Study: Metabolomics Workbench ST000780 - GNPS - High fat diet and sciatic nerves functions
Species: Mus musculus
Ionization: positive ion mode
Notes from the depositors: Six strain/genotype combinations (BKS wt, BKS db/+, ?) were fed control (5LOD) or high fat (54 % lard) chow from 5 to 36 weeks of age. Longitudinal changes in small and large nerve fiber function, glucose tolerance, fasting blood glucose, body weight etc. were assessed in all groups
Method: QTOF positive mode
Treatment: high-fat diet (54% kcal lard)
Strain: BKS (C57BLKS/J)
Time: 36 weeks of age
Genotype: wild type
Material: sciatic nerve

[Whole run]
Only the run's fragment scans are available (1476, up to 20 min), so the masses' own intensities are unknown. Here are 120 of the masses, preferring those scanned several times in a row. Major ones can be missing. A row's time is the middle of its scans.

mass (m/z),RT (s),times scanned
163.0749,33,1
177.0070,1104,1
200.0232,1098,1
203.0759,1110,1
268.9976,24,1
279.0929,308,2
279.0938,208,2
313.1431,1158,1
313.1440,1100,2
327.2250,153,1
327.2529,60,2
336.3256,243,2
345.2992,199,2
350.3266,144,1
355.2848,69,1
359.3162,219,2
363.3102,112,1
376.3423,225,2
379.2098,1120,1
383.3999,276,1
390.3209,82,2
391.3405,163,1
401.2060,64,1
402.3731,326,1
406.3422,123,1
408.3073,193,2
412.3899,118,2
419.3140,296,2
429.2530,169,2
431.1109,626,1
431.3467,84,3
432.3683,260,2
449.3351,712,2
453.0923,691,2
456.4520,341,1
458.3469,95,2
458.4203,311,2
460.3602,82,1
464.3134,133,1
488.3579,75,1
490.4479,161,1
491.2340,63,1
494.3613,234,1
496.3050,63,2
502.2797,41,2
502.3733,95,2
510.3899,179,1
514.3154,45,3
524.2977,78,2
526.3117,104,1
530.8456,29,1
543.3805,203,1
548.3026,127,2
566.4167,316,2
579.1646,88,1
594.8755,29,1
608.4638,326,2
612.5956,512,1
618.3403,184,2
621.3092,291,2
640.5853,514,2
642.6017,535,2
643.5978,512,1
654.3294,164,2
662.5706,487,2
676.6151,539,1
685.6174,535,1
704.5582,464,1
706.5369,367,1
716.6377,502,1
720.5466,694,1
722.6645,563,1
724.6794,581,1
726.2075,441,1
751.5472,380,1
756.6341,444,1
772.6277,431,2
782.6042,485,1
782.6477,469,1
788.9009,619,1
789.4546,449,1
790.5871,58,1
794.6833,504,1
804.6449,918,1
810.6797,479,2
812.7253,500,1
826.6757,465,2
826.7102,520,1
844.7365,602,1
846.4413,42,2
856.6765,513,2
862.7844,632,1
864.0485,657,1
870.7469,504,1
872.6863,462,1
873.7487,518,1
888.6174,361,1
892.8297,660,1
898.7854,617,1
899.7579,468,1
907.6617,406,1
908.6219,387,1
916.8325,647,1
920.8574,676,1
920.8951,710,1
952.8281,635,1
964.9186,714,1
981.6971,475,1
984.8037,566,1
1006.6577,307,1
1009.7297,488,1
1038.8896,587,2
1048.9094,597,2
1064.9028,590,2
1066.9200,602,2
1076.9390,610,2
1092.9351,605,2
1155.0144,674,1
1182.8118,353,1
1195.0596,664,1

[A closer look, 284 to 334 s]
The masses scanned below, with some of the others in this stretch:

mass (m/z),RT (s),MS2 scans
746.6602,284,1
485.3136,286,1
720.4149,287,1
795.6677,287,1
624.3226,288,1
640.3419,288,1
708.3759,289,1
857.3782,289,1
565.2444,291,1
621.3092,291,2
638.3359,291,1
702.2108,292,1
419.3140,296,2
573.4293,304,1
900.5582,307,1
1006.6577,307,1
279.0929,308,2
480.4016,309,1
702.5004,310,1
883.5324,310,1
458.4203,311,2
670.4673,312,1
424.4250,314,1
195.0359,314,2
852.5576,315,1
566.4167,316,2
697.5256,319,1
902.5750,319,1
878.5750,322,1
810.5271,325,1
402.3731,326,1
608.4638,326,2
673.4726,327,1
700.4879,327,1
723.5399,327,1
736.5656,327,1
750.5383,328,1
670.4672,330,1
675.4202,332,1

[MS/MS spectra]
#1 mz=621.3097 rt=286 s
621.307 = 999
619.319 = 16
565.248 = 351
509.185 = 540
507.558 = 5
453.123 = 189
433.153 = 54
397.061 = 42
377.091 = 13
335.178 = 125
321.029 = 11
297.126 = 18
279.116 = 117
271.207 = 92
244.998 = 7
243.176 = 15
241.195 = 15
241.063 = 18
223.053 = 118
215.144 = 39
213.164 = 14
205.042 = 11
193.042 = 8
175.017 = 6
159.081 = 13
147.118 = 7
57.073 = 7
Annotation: C33H51O7P2+; most likely C33H50O7P2 as [M+H]+. No structure assigned.
Fragment ions: 215.144 C15H19O+; 271.207 C19H27O+; 397.061 C17H19O7P2+; 433.153 C19H31O7P2+; 453.123 C21H27O7P2+; 509.185 C25H35O7P2+; 565.248 C29H43O7P2+ (loss of C4H8); 621.307 C33H51O7P2+ (precursor)

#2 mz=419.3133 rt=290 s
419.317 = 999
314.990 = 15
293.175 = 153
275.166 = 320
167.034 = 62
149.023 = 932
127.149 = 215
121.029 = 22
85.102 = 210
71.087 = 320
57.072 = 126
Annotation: [M+H]+ of C26H42O4; probably Diisononyl phthalate, CC(C)CCCCCCOC(=O)c1ccccc1C(=O)OCCCCCCC(C)C or a near isomer.
Fragment ions: 85.102 C6H13+; 127.149 C9H19+; 149.023 C8H5O3+; 167.034 C8H7O4+; 275.166 C17H23O3+; 293.175 C17H25O4+; 419.317 C26H43O4+ (precursor)

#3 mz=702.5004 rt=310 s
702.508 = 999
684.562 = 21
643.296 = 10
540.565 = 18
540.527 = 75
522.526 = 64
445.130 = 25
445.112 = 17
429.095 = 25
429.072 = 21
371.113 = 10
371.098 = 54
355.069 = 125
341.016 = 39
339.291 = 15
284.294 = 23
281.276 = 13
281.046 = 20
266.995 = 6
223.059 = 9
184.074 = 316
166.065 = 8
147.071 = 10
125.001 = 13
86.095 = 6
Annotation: Tentatively the lipid PC 30:2 (C38H72NO8P, [M+H]+).
Fragment ions: 125.001 C2H6O4P+; 184.074 C5H15NO4P+; 284.294 C18H38NO+; 339.291 C21H39O3+; 522.526 C34H68NO2+; 702.508 C38H73NO8P+ (precursor)

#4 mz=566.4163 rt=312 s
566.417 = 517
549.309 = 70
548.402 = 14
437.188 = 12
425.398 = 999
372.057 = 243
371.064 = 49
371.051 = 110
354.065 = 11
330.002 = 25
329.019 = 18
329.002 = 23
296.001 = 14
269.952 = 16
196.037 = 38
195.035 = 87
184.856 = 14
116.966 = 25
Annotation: [M+H]+ of LPE 24:0, C29H60NO7P (rule-based lipid annotation).
Fragment ions: 425.398 C27H53O3+; 566.417 C29H61NO7P+ (precursor)

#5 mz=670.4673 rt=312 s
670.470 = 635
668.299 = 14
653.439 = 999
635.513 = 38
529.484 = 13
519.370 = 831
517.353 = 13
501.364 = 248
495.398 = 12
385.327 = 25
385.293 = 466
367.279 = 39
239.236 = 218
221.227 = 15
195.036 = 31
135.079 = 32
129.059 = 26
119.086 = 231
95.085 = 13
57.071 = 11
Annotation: Tentative composition C40H64NO7+.
Fragment ions: 119.086 C9H11+; 239.236 C16H31O+; 385.293 C22H41O5+; 519.370 C31H51O6+; 653.439 C40H61O7+ (loss of NH3); 670.470 C40H64NO7+ (precursor)

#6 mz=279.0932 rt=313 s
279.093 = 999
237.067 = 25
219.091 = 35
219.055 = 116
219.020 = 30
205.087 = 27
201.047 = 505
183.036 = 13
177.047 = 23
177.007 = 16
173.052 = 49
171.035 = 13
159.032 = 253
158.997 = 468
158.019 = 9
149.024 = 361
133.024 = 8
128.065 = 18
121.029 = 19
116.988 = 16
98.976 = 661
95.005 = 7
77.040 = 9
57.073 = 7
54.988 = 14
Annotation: Composition C18H16OP+; not identified further. Much of the strong signal is not assigned to this ion.

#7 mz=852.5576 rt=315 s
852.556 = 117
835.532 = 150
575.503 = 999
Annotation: C43H83NO13P+; most likely C43H79O13P as [M+NH4]+. No structure assigned.
Fragment ions: 575.503 C37H67O4+; 835.532 C43H80O13P+ (loss of NH3); 852.556 C43H83NO13P+ (precursor)

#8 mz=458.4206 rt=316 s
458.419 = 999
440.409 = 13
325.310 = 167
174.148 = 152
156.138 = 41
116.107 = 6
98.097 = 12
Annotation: C27H56NO4+; most likely C27H55NO4 as [M+H]+. No structure assigned. Likely class: Fatty Acyls.
Fragment ions: 98.097 C6H12N+; 156.138 C9H18NO+; 174.148 C9H20NO2+; 325.310 C21H41O2+; 440.409 C27H54NO3+ (loss of H2O); 458.419 C27H56NO4+ (precursor)
Possible structures for C27H55NO4 [M+H]+ (probability): CCCCCCCCCCCCCCCCCC(=O)OC(C)CN(CC(C)O)CC(C)O (in silico), p=10%; something else, p=90%

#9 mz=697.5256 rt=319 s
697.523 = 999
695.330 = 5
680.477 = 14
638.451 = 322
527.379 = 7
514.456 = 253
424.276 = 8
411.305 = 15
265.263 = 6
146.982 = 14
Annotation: Lipid SM 32:1;O2 (C37H75N2O6P, [M+Na]+); chains and positions are not fixed.
Fragment ions: 411.305 C24H44O3P+; 638.451 C34H66NNaO6P+ (loss of C3H9N); 697.523 C37H75N2NaO6P+ (precursor)

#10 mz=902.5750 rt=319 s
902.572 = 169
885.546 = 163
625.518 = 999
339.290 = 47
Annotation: C47H85NO13P+; most likely C47H81O13P as [M+NH4]+. No structure assigned. Likely class: Glycerophospholipids.
Fragment ions: 339.290 C21H39O3+; 885.546 C47H82O13P+ (loss of NH3); 902.572 C47H85NO13P+ (precursor)

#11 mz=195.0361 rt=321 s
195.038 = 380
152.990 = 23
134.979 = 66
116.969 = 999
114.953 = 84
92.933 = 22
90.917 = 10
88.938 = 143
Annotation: Reads as inorganic or metal-containing ion.

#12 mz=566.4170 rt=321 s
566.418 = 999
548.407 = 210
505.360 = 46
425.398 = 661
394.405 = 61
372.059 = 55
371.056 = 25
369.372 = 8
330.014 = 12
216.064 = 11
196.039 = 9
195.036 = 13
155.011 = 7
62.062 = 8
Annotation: Lipid: LPE 24:0 (C29H60NO7P, [M+H]+).
Fragment ions: 394.405 C26H52NO+; 425.398 C27H53O3+; 548.407 C29H59NO6P+ (loss of H2O); 566.418 C29H61NO7P+ (precursor)

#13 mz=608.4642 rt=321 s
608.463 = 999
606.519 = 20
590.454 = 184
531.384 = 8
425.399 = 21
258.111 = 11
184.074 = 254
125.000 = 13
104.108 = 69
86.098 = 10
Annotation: LPC 24:0, C32H66NO7P, [M+H]+; lysophosphatidylcholine by its class-specific fragments.
Fragment ions: 104.108 C5H14NO+; 125.000 C2H6O4P+; 184.074 C5H15NO4P+; 258.111 C8H21NO6P+; 425.399 C27H53O3+; 590.454 C32H65NO6P+ (loss of H2O); 608.463 C32H67NO7P+ (precursor)

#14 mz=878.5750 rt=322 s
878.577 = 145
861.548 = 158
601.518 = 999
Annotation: C45H85NO13P+; most likely C45H81O13P as [M+NH4]+. No structure assigned.
Fragment ions: 601.518 C39H69O4+; 861.548 C45H82O13P+ (loss of NH3); 878.577 C45H85NO13P+ (precursor)

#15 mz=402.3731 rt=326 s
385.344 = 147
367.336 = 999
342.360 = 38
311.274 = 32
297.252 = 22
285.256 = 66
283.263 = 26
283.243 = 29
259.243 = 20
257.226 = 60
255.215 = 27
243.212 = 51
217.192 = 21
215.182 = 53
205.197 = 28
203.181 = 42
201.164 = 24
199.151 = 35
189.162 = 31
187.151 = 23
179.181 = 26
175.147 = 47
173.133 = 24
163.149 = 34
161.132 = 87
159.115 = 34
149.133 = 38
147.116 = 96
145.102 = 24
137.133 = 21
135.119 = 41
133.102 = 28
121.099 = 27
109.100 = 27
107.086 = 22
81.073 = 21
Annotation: Composition C27H48NO+; not identified further. Likely class: Steroids and steroid derivatives.
Fragment ions: 147.116 C11H15+; 161.132 C12H17+; 203.181 C15H23+; 243.212 C18H27+; 257.226 C19H29+; 367.336 C27H43+ (loss of H2O + NH3)

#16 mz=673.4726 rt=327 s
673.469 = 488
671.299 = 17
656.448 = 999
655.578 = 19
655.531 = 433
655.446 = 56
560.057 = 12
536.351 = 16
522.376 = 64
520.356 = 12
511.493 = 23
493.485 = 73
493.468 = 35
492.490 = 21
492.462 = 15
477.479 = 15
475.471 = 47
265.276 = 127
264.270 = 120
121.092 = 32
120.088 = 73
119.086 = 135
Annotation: Neutral losses: NH3 to 656.448. By mass alone: 119.086 C9H11+.

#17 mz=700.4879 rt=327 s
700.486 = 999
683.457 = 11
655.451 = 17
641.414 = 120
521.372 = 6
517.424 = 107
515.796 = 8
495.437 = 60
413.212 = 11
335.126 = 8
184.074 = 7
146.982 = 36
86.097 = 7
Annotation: Tentative: PC 28:0 (C36H72NO8P, [M+Na]+).
Fragment ions: 86.097 C5H12N+; 146.982 C2H5NaO4P+; 641.414 C33H63NaO8P+ (loss of C3H9N); 700.486 C36H72NNaO8P+ (precursor)

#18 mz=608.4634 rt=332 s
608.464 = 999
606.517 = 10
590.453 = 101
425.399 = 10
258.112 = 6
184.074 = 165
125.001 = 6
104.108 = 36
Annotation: lysophosphatidylcholine; LPC 24:0; C32H66NO7P; [M+H]+.
Fragment ions: 104.108 C5H14NO+; 184.074 C5H15NO4P+; 425.399 C27H53O3+; 590.453 C32H65NO6P+ (loss of H2O); 608.464 C32H67NO7P+ (precursor)

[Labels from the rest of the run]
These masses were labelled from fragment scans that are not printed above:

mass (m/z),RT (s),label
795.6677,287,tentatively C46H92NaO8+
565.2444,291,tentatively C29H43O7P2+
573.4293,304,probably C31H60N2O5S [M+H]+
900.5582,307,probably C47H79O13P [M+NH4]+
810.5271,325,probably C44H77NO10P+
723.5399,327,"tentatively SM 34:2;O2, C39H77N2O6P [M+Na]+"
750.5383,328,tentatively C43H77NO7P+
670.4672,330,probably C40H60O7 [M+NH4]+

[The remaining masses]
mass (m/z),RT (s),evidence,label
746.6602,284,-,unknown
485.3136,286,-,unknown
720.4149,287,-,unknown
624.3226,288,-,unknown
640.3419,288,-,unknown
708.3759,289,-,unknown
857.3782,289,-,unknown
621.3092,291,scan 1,probably C33H50O7P2 [M+H]+
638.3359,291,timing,probably [M+NH4]+ of the molecule that gives 621.3092 (C33H50O7P2)
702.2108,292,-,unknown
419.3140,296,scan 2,"likely Diisononyl phthalate or an isomer, C26H42O4 [M+H]+, usually a lab contaminant"
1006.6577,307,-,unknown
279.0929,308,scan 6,probably C18H16OP+ (the spectrum may be mixed)
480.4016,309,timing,probably [M+Na]+ of the molecule that gives 458.4203 (C27H55NO4)
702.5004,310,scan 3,"tentatively PC 30:2, C38H72NO8P [M+H]+"
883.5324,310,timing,probably [M+H]+ of the molecule that gives 900.5582 (C47H79O13P)
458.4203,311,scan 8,probably C27H55NO4 [M+H]+
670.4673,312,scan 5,tentatively C40H64NO7+
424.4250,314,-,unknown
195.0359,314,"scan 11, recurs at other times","probably an inorganic or metal-containing ion (perhaps background, or a peak's tail)"
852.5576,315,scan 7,probably C43H79O13P [M+NH4]+
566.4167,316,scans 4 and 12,"LPE 24:0, C29H60NO7P [M+H]+"
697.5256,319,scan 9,"SM 32:1;O2, C37H75N2O6P [M+Na]+"
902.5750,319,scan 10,probably C47H81O13P [M+NH4]+
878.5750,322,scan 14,probably C45H81O13P [M+NH4]+
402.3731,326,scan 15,C27H48NO+
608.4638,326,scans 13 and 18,"LPC 24:0, C32H66NO7P [M+H]+"
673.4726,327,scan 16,unknown
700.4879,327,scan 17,"tentatively PC 28:0 or an isomer, C36H72NO8P [M+Na]+"
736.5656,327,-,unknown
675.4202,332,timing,probably [M+Na]+ of the molecule that gives 670.4672 (C40H60O7)

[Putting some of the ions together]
- At 291 s, 2 masses probably come from one molecule, C33H50O7P2: 621.3092 [M+H]+ and 638.3359 [M+NH4]+.
- At 307 s, 2 masses probably come from one molecule, C47H79O13P: 900.5582 [M+NH4]+ and 883.5324 [M+H]+.
- At 311 s, 2 masses probably come from one molecule, C27H55NO4: 458.4203 [M+H]+ and 480.4016 [M+Na]+.
- At 330 s, 2 masses probably come from one molecule, C40H60O7: 670.4672 [M+NH4]+ and 675.4202 [M+Na]+.